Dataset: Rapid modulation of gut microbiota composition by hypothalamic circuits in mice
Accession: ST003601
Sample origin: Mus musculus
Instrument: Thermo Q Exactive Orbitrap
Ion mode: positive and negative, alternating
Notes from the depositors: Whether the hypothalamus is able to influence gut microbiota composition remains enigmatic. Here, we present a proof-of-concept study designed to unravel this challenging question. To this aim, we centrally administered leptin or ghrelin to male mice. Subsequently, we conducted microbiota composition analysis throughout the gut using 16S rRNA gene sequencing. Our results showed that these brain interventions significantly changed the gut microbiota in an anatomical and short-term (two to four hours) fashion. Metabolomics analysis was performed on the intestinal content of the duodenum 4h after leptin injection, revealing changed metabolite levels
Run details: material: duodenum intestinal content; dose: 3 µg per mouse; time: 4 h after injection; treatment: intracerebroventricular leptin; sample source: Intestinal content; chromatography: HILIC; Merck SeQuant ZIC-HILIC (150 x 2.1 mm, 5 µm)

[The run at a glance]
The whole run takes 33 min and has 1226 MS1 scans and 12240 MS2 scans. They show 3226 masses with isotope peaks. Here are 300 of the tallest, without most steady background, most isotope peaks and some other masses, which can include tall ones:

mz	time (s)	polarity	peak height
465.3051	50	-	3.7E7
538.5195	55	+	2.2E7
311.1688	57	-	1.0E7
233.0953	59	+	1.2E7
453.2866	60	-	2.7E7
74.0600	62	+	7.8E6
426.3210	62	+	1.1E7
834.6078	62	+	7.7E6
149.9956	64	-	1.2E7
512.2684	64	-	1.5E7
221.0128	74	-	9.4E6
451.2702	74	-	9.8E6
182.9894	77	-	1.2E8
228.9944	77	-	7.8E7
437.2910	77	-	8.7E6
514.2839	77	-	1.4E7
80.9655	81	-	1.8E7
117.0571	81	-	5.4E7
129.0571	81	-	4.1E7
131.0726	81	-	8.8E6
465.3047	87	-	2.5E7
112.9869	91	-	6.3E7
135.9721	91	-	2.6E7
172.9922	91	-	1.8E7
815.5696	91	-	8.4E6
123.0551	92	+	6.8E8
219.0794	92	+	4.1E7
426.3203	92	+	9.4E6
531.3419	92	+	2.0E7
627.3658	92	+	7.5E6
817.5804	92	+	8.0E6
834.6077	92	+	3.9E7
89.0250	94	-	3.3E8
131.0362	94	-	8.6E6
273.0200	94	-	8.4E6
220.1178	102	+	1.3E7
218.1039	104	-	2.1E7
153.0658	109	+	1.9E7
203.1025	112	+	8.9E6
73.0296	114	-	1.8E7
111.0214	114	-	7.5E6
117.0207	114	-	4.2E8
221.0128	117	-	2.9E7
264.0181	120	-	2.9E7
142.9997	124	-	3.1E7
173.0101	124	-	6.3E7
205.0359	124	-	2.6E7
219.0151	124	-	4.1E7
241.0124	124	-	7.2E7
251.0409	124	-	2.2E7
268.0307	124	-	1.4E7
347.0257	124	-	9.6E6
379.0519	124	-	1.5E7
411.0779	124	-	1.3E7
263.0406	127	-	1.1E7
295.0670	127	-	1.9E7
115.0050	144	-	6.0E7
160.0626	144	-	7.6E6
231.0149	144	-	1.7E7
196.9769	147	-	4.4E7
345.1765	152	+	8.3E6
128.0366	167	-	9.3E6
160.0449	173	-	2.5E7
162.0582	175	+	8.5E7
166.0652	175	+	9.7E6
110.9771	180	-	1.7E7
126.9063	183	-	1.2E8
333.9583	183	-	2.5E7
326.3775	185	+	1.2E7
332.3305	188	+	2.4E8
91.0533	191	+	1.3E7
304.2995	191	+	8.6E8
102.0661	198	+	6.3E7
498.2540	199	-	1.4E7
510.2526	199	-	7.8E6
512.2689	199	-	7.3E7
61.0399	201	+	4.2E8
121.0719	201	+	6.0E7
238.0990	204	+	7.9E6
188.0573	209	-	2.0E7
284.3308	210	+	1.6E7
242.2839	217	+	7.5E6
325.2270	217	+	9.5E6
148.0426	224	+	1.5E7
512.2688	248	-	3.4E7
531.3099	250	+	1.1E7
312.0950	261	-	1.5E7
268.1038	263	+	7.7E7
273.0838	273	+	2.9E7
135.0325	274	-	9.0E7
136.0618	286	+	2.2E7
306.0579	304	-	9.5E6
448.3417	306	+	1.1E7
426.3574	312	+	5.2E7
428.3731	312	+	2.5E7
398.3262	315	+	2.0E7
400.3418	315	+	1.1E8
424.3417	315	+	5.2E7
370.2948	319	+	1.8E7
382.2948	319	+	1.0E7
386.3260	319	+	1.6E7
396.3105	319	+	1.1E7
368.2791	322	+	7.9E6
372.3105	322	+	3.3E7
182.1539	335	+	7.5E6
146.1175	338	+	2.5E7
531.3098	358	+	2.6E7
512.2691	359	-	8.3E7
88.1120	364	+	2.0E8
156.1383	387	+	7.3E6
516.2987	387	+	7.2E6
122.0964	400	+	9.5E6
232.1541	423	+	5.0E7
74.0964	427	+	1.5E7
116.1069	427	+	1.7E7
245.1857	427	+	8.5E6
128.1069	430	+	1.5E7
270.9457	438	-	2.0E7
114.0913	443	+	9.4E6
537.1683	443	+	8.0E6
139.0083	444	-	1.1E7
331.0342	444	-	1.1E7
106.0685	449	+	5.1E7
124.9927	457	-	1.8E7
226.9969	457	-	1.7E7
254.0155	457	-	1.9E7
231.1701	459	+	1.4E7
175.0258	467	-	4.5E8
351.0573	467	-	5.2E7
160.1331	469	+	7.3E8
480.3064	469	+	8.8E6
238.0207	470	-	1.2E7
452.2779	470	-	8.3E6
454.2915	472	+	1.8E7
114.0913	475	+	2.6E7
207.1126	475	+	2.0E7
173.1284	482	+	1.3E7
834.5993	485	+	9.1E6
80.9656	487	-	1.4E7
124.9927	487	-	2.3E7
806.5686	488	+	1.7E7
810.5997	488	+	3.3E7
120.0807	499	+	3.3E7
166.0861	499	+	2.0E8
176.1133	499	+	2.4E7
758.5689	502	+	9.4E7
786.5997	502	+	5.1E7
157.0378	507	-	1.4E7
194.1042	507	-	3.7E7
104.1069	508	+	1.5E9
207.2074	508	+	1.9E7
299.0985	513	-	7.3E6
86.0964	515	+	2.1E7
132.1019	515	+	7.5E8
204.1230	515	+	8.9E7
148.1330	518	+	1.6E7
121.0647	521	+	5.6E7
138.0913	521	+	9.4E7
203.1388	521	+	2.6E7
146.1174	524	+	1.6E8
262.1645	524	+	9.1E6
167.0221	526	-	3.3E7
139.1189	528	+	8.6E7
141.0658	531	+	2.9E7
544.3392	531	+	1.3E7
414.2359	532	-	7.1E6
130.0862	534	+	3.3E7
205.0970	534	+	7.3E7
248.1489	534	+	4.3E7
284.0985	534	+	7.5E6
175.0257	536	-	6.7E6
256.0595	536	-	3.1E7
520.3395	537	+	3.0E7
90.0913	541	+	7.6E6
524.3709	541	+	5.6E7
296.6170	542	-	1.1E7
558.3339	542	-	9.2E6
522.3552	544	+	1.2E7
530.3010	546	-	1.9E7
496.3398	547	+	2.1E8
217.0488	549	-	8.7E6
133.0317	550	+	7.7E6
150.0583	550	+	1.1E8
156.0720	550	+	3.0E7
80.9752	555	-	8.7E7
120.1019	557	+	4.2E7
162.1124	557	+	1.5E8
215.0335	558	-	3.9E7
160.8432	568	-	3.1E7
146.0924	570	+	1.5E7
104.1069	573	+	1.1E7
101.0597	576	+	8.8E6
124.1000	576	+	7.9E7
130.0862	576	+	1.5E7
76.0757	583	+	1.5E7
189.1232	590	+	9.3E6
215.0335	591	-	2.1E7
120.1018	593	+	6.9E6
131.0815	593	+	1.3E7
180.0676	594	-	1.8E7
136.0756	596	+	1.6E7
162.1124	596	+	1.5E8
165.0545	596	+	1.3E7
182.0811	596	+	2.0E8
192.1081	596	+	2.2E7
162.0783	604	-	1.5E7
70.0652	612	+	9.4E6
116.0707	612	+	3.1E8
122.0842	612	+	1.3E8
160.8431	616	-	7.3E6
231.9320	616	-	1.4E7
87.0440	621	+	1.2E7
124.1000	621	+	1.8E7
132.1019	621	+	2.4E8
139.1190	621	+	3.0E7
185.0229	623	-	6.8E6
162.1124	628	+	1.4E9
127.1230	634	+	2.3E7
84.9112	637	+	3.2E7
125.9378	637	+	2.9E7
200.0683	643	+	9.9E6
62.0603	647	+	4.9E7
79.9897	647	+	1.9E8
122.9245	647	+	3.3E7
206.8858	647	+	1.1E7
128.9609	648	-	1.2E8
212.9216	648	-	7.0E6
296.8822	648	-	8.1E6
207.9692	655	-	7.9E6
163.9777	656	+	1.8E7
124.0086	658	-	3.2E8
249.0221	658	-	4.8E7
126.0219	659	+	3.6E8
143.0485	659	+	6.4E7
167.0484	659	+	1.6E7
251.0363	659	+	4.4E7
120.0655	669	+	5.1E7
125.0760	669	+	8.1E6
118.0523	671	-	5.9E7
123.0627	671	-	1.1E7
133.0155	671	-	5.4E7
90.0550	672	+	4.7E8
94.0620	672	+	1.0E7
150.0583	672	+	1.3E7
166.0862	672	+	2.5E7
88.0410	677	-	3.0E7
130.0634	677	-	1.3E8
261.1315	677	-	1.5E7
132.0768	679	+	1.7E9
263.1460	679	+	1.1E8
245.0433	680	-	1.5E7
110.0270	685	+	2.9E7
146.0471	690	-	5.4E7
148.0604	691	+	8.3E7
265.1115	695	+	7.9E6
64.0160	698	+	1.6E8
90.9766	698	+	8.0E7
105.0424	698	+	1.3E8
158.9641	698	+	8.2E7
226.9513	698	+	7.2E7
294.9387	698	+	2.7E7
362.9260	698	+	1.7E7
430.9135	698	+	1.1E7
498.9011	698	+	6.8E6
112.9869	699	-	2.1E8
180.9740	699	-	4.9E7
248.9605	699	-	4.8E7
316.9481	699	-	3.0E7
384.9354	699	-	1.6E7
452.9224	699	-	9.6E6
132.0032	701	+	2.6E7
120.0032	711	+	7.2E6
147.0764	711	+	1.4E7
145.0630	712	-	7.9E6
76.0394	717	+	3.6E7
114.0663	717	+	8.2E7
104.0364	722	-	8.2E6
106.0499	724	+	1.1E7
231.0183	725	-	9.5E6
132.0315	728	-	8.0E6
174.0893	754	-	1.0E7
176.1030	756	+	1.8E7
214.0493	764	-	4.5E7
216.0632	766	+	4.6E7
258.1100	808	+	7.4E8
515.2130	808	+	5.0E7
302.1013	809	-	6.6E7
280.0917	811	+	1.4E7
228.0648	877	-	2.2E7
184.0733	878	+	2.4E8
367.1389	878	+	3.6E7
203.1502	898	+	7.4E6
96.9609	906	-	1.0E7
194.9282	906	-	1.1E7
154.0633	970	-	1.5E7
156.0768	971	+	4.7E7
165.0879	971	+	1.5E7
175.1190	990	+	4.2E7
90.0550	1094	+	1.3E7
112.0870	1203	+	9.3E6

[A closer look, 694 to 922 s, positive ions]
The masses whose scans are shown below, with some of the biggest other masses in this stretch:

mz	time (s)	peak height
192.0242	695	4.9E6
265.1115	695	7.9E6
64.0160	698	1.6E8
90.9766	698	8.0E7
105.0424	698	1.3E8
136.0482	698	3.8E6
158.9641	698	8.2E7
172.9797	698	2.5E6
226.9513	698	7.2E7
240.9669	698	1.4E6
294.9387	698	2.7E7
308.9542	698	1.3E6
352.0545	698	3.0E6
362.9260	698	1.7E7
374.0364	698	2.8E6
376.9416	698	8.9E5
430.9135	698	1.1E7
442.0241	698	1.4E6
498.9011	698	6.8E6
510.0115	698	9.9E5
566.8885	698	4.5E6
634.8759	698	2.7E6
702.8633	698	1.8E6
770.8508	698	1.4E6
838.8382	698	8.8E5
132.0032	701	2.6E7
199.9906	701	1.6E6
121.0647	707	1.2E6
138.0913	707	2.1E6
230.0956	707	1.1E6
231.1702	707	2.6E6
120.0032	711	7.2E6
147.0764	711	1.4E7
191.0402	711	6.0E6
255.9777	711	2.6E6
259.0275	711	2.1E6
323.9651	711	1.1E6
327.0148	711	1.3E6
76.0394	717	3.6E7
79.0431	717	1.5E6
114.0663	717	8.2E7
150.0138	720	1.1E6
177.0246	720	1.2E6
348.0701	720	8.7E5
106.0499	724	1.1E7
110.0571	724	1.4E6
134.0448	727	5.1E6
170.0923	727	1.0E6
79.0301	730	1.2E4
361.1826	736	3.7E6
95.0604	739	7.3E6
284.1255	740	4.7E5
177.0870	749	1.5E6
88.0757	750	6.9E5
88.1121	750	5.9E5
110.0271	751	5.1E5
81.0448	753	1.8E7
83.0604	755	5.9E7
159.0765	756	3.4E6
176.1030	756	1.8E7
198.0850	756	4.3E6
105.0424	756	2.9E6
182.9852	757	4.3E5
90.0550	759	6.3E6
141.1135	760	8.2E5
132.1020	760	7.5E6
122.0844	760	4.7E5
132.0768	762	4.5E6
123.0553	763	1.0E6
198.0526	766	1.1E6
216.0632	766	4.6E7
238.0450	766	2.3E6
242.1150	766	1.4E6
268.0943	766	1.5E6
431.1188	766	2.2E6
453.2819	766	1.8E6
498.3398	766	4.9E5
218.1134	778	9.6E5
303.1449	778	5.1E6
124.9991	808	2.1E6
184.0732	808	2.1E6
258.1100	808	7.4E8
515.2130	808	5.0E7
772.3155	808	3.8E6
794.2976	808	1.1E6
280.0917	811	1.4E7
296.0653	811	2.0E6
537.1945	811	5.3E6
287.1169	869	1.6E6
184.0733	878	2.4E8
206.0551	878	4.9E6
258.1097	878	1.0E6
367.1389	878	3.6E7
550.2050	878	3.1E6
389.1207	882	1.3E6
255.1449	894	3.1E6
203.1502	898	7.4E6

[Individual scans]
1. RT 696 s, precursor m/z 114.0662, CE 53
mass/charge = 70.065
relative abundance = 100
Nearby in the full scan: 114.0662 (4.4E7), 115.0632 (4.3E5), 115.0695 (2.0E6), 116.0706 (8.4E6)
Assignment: Ion formula C4H8N3O+; adduct and structure open. A better scan would help confirm this.

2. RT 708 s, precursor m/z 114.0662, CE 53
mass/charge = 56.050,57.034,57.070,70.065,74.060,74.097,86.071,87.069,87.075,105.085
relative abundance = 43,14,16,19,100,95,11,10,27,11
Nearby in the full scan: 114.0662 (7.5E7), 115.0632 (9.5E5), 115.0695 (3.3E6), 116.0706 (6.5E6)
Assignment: Ion formula C4H8N3O+; adduct and structure open. A better scan would help confirm this.

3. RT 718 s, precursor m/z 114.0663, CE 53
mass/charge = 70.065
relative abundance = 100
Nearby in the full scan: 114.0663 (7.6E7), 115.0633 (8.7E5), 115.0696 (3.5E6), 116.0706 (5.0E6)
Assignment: Ion formula C4H8N3O+; adduct and structure open.

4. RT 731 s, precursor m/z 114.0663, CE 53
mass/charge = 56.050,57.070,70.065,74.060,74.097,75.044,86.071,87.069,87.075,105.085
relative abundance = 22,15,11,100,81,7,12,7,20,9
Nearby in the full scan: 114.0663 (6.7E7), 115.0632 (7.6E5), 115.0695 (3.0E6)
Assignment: Ion formula C4H8N3O+; adduct and structure open. A better scan would help confirm this.
Annotated peaks: m/z 56.050 C3H6N+; m/z 74.060 C3H8NO+; m/z 86.071 C3H8N3+

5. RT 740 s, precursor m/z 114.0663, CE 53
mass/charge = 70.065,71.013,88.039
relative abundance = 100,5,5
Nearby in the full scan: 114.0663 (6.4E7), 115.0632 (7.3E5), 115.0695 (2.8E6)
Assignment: Ion C4H8N3O+, likely [M+H]+ of C4H7N3O; structure open.

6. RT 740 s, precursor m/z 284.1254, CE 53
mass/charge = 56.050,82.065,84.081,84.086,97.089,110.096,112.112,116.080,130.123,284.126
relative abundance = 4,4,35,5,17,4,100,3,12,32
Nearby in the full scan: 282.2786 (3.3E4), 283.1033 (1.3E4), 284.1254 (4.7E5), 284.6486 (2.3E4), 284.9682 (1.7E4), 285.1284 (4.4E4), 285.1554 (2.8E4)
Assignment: Ranked ion formulas (unconfirmed): C10H23NO6P+ 0.82. If right, neutral C10H22NO6P, [M+H]+. If C10H23NO6P+: assigned product ions: 130.123 C7H16NO+, 112.112 C7H14N+, 84.081 C5H10N+, 56.050 C3H6N+. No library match.

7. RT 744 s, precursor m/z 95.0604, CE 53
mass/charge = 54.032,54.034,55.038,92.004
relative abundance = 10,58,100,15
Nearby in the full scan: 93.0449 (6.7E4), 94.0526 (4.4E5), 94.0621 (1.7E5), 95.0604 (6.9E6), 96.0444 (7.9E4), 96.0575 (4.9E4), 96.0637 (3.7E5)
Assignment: Ion formula probably C5H7N2+. Some main peaks are unassigned, so the spectrum may be mixed.

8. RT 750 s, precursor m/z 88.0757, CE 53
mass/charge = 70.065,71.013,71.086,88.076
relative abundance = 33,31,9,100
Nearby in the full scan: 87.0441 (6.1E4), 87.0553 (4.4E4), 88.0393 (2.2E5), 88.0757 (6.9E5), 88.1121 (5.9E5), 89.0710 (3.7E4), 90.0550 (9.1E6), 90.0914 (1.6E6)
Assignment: Ion formula C4H10NO+; adduct and structure open. A better scan would help confirm this. The spectrum may be mixed.

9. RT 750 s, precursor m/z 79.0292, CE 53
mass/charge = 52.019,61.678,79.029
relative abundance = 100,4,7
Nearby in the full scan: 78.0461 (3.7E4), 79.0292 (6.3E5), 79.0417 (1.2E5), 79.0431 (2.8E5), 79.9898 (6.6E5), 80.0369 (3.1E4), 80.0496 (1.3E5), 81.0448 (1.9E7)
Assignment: Ion C4H3N2+, likely [M+H]+ of C4H2N2; structure open. A better scan would help confirm this.
Annotated peaks: m/z 52.019 C3H2N+; m/z 79.029 C4H3N2+ (precursor)

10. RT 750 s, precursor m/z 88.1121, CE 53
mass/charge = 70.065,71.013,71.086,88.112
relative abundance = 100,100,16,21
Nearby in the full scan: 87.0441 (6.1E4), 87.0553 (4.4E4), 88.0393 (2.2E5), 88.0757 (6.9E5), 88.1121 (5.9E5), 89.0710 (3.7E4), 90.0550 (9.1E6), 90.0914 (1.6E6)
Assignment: Ion formula C5H14N+; adduct and structure open. The spectrum may be mixed.

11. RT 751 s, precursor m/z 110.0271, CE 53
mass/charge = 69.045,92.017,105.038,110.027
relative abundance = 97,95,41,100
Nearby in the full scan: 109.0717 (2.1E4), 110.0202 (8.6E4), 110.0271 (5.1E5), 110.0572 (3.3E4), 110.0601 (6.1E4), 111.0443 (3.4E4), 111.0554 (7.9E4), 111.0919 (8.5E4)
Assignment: Ion formula C2H8NO2S+; adduct and structure open.

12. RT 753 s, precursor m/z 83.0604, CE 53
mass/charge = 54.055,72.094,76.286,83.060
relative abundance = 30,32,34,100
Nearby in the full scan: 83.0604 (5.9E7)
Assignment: Ion formula C4H7N2+; adduct and structure open. A better scan would help confirm this.

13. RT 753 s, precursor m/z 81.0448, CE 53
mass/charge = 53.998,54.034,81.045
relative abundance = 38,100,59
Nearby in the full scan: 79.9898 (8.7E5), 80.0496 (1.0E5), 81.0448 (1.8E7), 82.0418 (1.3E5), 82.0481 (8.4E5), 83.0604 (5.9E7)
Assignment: Ion formula probably C4H5N2+.
Chance of each structure for C4H4N2 [M+H]+: Pyrimidine, c1cncnc1: 0.37; Pyrazine, c1cnccn1: 0.13; Pyridazine, c1ccnnc1: 0.04; other: 0.46
Annotated peaks: m/z 54.034 C3H4N+; m/z 81.045 C4H5N2+ (precursor)

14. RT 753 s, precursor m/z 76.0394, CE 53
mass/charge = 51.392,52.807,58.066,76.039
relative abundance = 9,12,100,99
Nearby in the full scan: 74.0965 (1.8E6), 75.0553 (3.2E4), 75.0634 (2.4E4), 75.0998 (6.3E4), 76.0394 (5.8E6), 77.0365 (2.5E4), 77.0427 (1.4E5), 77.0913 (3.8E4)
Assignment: Ion formula C2H6NO2+; adduct and structure open. A better scan would help confirm this.

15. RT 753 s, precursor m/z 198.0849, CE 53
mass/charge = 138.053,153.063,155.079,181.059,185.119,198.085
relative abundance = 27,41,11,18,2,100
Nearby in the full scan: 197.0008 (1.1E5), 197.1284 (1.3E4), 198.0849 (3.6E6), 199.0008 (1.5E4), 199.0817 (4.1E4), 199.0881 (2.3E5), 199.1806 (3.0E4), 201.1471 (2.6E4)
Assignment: [M+Na]+ of C6H13N3O3, probably Citrulline, NC(=O)NCCCC(N)C(=O)O.
Chance of each structure for C6H13N3O3 [M+Na]+: Citrulline, NC(=O)NCCCC(N)C(=O)O: 0.89; other: 0.11
Annotated peaks: m/z 138.053 C5H9NNaO2+; m/z 153.063 C5H10N2NaO2+; m/z 155.079 C5H12N2NaO2+; m/z 181.059 C6H10N2NaO3+; m/z 198.085 C6H13N3NaO3+ (precursor)

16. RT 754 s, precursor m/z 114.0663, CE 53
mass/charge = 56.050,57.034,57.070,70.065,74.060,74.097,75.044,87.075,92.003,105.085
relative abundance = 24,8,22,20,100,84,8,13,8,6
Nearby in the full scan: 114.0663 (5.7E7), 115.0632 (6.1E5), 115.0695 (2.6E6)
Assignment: Ion formula C4H8N3O+; adduct and structure open. A better scan would help confirm this.

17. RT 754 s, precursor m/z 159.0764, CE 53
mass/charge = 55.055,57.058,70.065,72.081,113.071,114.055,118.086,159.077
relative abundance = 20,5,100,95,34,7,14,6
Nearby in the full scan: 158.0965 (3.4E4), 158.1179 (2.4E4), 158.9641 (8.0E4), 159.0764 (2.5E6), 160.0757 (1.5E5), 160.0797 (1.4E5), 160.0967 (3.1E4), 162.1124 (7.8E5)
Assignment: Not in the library, but it fragments like Gly-Val (CC(C)C(NC(=O)CN)C(=O)O) offset by -16.0313 = -CH4. 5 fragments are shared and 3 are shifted. So [M+H]+ of C6H10N2O3. The scaffold is a hypothesis.
Annotated peaks: m/z 55.055 C4H7+; m/z 70.065 C4H8N+; m/z 72.081 C4H10N+; m/z 113.071 C5H9N2O+; m/z 114.055 C5H8NO2+; m/z 159.077 C6H11N2O3+ (precursor)

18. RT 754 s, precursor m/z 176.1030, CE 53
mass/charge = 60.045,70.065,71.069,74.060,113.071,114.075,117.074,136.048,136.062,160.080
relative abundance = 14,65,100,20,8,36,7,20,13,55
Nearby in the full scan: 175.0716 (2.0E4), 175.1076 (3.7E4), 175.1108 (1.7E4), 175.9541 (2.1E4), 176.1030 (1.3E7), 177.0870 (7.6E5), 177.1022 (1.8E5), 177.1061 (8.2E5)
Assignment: Appears at about the same time as scan 15, and together they fit one molecule, C6H13N3O3, as [M+Na]+ there and [M+H]+ here. The ion is then C6H14N3O3+.

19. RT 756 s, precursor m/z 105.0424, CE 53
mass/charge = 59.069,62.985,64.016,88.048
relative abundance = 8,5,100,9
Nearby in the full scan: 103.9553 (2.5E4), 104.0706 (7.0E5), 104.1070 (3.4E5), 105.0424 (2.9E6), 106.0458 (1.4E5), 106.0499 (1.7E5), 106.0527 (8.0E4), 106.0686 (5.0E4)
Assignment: Ion formula probably C4H6N2Na+. Another ion of the same compound would help confirm this.
Annotated peaks: m/z 64.016 C2H3NNa+

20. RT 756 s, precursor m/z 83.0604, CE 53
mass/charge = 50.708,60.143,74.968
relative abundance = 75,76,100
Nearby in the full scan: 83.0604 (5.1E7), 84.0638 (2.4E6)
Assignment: Ion formula C4H7N2+; adduct and structure open. A better scan would help confirm this. Some main peaks are unassigned, so the spectrum may be mixed.

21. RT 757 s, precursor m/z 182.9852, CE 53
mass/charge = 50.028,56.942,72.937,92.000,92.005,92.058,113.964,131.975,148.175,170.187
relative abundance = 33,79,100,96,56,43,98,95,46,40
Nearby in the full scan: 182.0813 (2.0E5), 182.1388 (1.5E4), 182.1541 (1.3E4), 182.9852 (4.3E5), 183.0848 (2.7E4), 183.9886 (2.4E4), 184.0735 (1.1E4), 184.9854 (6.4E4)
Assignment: Likely inorganic or metal-containing ion.

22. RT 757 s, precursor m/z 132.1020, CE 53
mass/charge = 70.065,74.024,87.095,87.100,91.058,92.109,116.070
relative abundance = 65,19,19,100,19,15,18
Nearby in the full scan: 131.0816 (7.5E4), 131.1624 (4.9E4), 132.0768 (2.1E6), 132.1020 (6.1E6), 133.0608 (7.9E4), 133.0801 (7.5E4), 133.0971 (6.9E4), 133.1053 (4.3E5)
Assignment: Ion formula C6H14NO2+; adduct and structure open. A better scan would help confirm this. Some main peaks are unassigned, so the spectrum may be mixed.

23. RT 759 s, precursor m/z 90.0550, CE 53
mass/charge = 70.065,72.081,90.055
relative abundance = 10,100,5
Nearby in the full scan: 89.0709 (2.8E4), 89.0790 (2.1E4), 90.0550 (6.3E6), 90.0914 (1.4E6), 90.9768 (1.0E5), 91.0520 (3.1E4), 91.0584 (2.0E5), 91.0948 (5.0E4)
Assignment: Ion formula probably C3H8NO2+. Possibly formed in the source. Some main peaks are unassigned, so the spectrum may be mixed.

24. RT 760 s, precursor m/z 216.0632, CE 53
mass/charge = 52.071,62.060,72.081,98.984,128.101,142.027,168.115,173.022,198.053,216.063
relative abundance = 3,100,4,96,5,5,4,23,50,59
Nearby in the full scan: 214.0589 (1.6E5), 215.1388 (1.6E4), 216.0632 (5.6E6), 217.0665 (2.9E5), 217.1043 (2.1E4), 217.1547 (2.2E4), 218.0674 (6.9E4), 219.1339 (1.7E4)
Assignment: [M+H]+ of C5H14NO6P, probably glycerol-3-phosphoethanolamine, NCCOP(=O)(O)OCC(O)CO.
Chance of each structure for C5H14NO6P [M+H]+: glycerol-3-phosphoethanolamine, NCCOP(=O)(O)OCC(O)CO: 0.87; other: 0.13
Annotated peaks: m/z 62.060 C2H8NO+; m/z 98.984 H4O4P+; m/z 142.027 C2H9NO4P+; m/z 173.022 C3H10O6P+; m/z 198.053 C5H13NO5P+; m/z 216.063 C5H15NO6P+ (precursor)

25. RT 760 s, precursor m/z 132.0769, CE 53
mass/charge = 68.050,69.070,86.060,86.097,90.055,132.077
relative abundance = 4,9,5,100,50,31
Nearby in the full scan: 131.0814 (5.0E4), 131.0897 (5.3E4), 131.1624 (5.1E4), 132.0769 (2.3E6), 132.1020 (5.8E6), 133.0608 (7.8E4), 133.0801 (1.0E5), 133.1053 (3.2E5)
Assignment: Ion formula C4H10N3O2+; adduct and structure open. Some main peaks are unassigned, so the spectrum may be mixed. The spectrum may be mixed.

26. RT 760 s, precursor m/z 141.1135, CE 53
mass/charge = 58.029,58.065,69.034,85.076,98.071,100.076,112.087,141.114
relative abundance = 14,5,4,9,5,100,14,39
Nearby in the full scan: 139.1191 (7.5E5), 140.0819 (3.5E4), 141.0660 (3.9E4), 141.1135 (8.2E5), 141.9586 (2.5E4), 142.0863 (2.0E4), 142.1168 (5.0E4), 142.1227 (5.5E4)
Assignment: Ion formula C6H13N4+; adduct and structure open.

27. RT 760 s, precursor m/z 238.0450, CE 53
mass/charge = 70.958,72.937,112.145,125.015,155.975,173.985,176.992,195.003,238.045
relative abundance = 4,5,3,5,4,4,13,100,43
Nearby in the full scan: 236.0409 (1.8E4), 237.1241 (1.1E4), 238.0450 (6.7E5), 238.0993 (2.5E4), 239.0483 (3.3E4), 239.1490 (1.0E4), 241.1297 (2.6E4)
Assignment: Comes out with scan 24, and the two masses fit one molecule, C5H14NO6P, as [M+H]+ there and [M+Na]+ here. [M+Na]+ of C5H14NO6P, probably glycerol-3-phosphoethanolamine, NCCOP(=O)(O)OCC(O)CO.
Chance of each structure for C5H14NO6P [M+Na]+: glycerol-3-phosphoethanolamine, NCCOP(=O)(O)OCC(O)CO: 0.79; other: 0.21
Annotated peaks: m/z 176.992 C3H7NaO5P+; m/z 195.003 C3H9NaO6P+; m/z 238.045 C5H14NNaO6P+ (precursor)

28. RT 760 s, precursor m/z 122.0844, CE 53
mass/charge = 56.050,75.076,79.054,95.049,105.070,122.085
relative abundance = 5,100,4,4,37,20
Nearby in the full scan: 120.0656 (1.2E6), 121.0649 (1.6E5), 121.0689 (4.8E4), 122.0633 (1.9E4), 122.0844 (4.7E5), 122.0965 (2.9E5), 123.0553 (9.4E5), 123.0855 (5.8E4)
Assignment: Fragments with one fitting formula: 56.050 C3H6N+. No confident formula. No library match.

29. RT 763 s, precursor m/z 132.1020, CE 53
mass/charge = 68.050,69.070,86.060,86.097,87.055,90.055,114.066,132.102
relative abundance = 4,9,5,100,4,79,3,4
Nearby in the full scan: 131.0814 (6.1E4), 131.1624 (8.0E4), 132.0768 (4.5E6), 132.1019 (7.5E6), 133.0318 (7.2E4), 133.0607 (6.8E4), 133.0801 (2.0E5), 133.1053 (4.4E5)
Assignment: [M+H]+ of C6H13NO2; a weak lead is Leucine, CC(C)CC(N)C(=O)O or something close to it.
Annotated peaks: m/z 69.070 C5H9+; m/z 86.060 C4H8NO+; m/z 86.097 C5H12N+; m/z 90.055 C3H8NO2+; m/z 132.102 C6H14NO2+ (precursor)

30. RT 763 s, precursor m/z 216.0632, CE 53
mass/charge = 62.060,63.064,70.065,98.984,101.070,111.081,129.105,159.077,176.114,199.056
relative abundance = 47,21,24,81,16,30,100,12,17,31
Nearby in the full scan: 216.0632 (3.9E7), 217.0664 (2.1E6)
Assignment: Ion formula probably C5H15NO6P+.

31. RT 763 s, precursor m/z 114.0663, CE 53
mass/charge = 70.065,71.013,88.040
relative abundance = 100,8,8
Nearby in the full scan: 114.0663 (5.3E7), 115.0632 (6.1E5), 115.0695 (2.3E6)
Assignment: Ion formula C4H8N3O+; adduct and structure open. Possibly formed in the source.

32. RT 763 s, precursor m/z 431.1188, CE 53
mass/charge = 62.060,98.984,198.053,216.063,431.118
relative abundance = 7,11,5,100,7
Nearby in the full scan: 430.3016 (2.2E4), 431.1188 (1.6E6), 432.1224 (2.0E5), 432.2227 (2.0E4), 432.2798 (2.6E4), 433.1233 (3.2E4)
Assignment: Elutes with scan 24, and together they fit one molecule, C5H14NO6P, as [M+H]+ there and [2M+H]+ here. That would make the ion C10H29N2O12P2+.
Annotated peaks: m/z 62.060 C2H8NO+; m/z 98.984 H4O4P+; m/z 198.053 C5H13NO5P+; m/z 216.063 C5H15NO6P+; m/z 431.118 C10H29N2O12P2+ (precursor)

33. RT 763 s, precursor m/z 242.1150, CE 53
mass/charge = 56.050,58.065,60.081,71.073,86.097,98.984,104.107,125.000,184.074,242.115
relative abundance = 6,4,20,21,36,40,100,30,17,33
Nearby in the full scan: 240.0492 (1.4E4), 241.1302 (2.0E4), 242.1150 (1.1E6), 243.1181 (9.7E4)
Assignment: Ion C8H21NO5P+, likely [M]+ of C8H21NO5P; structure open.
Annotated peaks: m/z 56.050 C3H6N+; m/z 58.065 C3H8N+; m/z 60.081 C3H10N+; m/z 86.097 C5H12N+; m/z 98.984 H4O4P+; m/z 104.107 C5H14NO+; m/z 125.000 C2H6O4P+; m/z 184.074 C5H15NO4P+; m/z 242.115 C8H21NO5P+ (precursor)

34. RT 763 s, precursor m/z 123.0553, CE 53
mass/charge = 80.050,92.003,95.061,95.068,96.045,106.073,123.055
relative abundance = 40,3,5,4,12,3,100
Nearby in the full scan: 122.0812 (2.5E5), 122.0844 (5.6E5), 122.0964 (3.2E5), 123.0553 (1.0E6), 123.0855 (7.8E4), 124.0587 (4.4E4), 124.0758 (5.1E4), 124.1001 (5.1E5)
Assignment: [M+H]+ of C6H6N2O, probably Nicotinamide, NC(=O)c1cccnc1. Likely class: Pyridines and derivatives.
Chance of each structure for C6H6N2O [M+H]+: Nicotinamide, NC(=O)c1cccnc1: 0.88; Isonicotinamide, NC(=O)c1ccncc1: 0.04; other: 0.08
Annotated peaks: m/z 80.050 C5H6N+; m/z 95.061 C5H7N2+; m/z 96.045 C5H6NO+; m/z 123.055 C6H7N2O+ (precursor)

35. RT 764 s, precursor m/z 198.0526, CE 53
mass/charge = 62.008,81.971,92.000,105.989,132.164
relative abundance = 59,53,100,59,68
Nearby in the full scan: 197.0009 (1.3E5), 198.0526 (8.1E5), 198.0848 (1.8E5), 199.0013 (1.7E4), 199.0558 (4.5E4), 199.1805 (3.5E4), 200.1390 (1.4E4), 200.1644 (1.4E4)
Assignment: Appears at about the same time as scan 24, which has this ion among its fragments, so it may be a piece formed before the scan. Going by this scan only: Ion formula probably C5H13NO5P+. Another ion of the same compound would help confirm this. Some main peaks are unassigned, so the spectrum may be mixed.

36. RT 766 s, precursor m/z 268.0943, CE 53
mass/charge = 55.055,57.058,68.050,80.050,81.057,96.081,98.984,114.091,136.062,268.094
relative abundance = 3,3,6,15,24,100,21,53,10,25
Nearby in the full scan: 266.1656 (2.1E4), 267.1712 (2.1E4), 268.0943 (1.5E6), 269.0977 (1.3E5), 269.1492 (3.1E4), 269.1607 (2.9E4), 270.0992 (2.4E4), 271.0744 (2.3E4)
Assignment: Ranked ion formulas (unconfirmed): C9H19NO6P+ 0.78; C14H13F3NO+ 0.09. If right, neutral C9H18NO6P, [M+H]+. If C9H19NO6P+: fragments: 114.091 C6H12NO+, 98.984 H4O4P+, 96.081 C6H10N+, 80.050 C5H6N+, 68.050 C4H6N+. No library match.

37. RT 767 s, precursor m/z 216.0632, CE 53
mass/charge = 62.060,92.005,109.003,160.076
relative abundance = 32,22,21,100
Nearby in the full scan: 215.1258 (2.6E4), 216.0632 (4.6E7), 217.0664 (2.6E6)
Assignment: Ion formula probably C5H15NO6P+. A better scan would help confirm this. Some main peaks are unassigned, so the spectrum may be mixed.

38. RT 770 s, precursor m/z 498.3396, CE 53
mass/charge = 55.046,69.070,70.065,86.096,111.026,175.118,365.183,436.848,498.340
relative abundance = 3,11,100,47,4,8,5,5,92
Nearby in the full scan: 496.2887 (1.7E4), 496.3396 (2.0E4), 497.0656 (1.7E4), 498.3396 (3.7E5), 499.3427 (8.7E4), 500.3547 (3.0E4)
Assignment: Ion C23H44N7O5+, likely [M+H]+ of C23H43N7O5; structure open.
Chance of each structure for C23H43N7O5 [M+H]+: CCC(C)C(NC(=O)C1CCCN1C(=O)C(NC(=O)C(N)CCCNC(=N)N)C(C)CC)C(=O)O (in silico): 0.13; other: 0.87
Annotated peaks: m/z 69.070 C5H9+; m/z 70.065 C4H8N+; m/z 86.096 C5H12N+; m/z 175.118 C6H15N4O2+; m/z 498.340 C23H44N7O5+ (precursor)

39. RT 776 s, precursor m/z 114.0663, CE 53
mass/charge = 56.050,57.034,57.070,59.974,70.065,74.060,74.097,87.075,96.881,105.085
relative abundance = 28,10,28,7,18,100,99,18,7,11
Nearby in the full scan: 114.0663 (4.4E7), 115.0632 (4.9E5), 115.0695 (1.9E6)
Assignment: Ion formula probably C4H8N3O+. A better scan would help confirm this.

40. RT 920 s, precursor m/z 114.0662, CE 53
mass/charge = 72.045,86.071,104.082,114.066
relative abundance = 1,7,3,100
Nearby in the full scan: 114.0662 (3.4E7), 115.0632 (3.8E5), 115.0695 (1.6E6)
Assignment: [M+H]+ of C4H7N3O, probably Creatinine, CN1CC(=O)NC1=N.
Chance of each structure: Creatinine, CN1CC(=O)NC1=N as [M+H]+: 0.71; Creatine, CN(CC(=O)O)C(=N)N as [M+H-H2O]+: 0.05; other: 0.24
Annotated peaks: m/z 72.045 C3H6NO+; m/z 86.071 C3H8N3+; m/z 114.066 C4H8N3O+ (precursor)

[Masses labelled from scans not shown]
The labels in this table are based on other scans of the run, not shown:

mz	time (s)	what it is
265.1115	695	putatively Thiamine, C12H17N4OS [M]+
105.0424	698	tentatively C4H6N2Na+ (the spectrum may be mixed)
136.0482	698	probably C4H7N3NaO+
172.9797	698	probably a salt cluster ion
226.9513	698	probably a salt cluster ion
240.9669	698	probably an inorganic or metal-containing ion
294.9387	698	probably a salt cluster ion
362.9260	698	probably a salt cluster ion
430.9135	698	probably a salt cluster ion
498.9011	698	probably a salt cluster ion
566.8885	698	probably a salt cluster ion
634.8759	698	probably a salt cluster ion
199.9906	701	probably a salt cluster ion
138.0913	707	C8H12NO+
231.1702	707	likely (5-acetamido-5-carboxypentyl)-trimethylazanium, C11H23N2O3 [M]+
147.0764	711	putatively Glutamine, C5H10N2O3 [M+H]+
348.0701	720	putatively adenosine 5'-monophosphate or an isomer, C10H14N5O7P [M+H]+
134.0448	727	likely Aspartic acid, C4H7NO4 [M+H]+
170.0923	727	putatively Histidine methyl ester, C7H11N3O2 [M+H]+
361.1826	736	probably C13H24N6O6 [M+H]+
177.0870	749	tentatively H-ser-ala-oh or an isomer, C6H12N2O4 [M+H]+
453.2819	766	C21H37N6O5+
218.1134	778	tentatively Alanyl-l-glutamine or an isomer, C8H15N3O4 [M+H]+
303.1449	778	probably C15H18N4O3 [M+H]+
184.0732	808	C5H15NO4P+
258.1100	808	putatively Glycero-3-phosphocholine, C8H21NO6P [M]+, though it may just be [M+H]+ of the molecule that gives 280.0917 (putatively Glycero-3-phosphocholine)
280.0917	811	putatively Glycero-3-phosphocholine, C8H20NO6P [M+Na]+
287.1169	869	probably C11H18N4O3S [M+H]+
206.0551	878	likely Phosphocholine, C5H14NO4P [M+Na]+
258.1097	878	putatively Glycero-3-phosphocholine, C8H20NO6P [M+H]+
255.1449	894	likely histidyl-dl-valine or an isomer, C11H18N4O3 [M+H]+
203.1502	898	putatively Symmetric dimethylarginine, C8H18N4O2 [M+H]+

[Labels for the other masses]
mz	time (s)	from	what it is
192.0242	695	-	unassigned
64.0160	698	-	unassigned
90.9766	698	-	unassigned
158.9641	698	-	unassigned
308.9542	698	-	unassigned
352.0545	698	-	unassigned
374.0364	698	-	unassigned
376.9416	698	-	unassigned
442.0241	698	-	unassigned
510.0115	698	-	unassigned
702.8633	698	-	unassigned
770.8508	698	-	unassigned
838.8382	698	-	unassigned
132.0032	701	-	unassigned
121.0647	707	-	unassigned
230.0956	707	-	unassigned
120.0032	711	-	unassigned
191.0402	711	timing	probably [M+2Na-H]+ of the molecule that gives 147.0764 (putatively Glutamine)
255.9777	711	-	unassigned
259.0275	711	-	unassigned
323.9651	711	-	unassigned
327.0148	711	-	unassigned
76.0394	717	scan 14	probably C2H6NO2+
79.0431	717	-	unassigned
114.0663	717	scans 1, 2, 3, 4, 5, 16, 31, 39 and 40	likely Creatinine, C4H7N3O [M+H]+
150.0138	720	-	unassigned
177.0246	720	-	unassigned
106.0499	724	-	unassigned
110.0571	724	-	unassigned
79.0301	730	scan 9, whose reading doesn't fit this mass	unassigned
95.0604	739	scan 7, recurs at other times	tentatively C5H7N2+ (the spectrum may be mixed) (perhaps background, or a peak's tail)
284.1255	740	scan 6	unassigned
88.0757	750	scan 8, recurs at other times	probably C4H10NO+ (the spectrum may be mixed) (perhaps background, or a peak's tail)
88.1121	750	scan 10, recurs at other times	probably C5H14N+ (the spectrum may be mixed) (perhaps background, or a peak's tail)
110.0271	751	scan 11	probably C2H8NO2S+
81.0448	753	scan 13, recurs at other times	tentatively C4H5N2+ (perhaps background, or a peak's tail)
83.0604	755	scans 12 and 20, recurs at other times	probably C4H7N2+ (perhaps background, or a peak's tail)
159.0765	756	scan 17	probably C6H10N2O3 [M+H]+
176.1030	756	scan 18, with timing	probably [M+H]+ of the molecule that gives 198.0850 (likely Citrulline)
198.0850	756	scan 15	likely Citrulline, C6H13N3O3 [M+Na]+
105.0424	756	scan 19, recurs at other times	tentatively C4H6N2Na+ (perhaps background, or a peak's tail)
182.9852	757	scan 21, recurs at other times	probably an inorganic or metal-containing ion (perhaps background, or a peak's tail)
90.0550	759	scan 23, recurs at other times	tentatively C3H8NO2+ (the spectrum may be mixed) (perhaps background, or a peak's tail)
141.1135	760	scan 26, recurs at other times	probably C6H13N4+ (perhaps background, or a peak's tail)
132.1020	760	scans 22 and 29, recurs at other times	tentatively Leucine or an isomer, C6H13NO2 [M+H]+ (perhaps background, or a peak's tail)
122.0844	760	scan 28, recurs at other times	unassigned (perhaps background, or a peak's tail)
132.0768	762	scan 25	probably C4H10N3O2+ (the spectrum may be mixed)
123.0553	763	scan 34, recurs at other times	likely Nicotinamide, C6H6N2O [M+H]+ (perhaps background, or a peak's tail)
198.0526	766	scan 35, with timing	C5H13NO5P+, probably an in-source fragment of the molecule that gives 216.0632 (likely glycerol-3-phosphoethanolamine)
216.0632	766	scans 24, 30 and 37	likely glycerol-3-phosphoethanolamine, C5H14NO6P [M+H]+
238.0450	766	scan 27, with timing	probably [M+Na]+ of the molecule that gives 216.0632 (likely glycerol-3-phosphoethanolamine)
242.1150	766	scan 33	probably C8H21NO5P [M]+
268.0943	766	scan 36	unassigned
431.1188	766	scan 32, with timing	probably [2M+H]+ of the molecule that gives 216.0632 (likely glycerol-3-phosphoethanolamine)
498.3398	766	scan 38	probably C23H43N7O5 [M+H]+
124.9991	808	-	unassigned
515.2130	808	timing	probably [2M+H]+ of the molecule that gives 280.0917 (putatively Glycero-3-phosphocholine)
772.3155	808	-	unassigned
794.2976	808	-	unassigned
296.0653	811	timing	probably [M+K]+ of the molecule that gives 280.0917 (putatively Glycero-3-phosphocholine)
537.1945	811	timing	probably [2M+Na]+ of the molecule that gives 280.0917 (putatively Glycero-3-phosphocholine)
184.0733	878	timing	probably [M+H]+ of the molecule that gives 206.0551 (likely Phosphocholine)
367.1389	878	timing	probably [2M+H]+ of the molecule that gives 206.0551 (likely Phosphocholine)
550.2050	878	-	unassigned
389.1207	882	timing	probably [2M+Na]+ of the molecule that gives 206.0551 (likely Phosphocholine)

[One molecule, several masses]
- At 711 s, 2 masses probably come from one molecule, putatively Glutamine (C5H10N2O3): 147.0764 [M+H]+ and 191.0402 [M+2Na-H]+.
- At 756 s, 2 masses probably come from one molecule, likely Citrulline (C6H13N3O3): 198.0850 [M+Na]+ and 176.1030 [M+H]+.
- At 766 s, 4 masses probably come from one molecule, likely glycerol-3-phosphoethanolamine (C5H14NO6P): 216.0632 [M+H]+, 238.0450 [M+Na]+, 431.1188 [2M+H]+ and 198.0526 fragment.
- At 811 s, 4 masses probably come from one molecule, putatively Glycero-3-phosphocholine (C8H20NO6P): 280.0917 [M+Na]+, 296.0653 [M+K]+, 515.2130 [2M+H]+ and 537.1945 [2M+Na]+.
- At 878 s, 4 masses probably come from one molecule, likely Phosphocholine (C5H14NO4P): 206.0551 [M+Na]+, 184.0733 [M+H]+, 367.1389 [2M+H]+ and 389.1207 [2M+Na]+.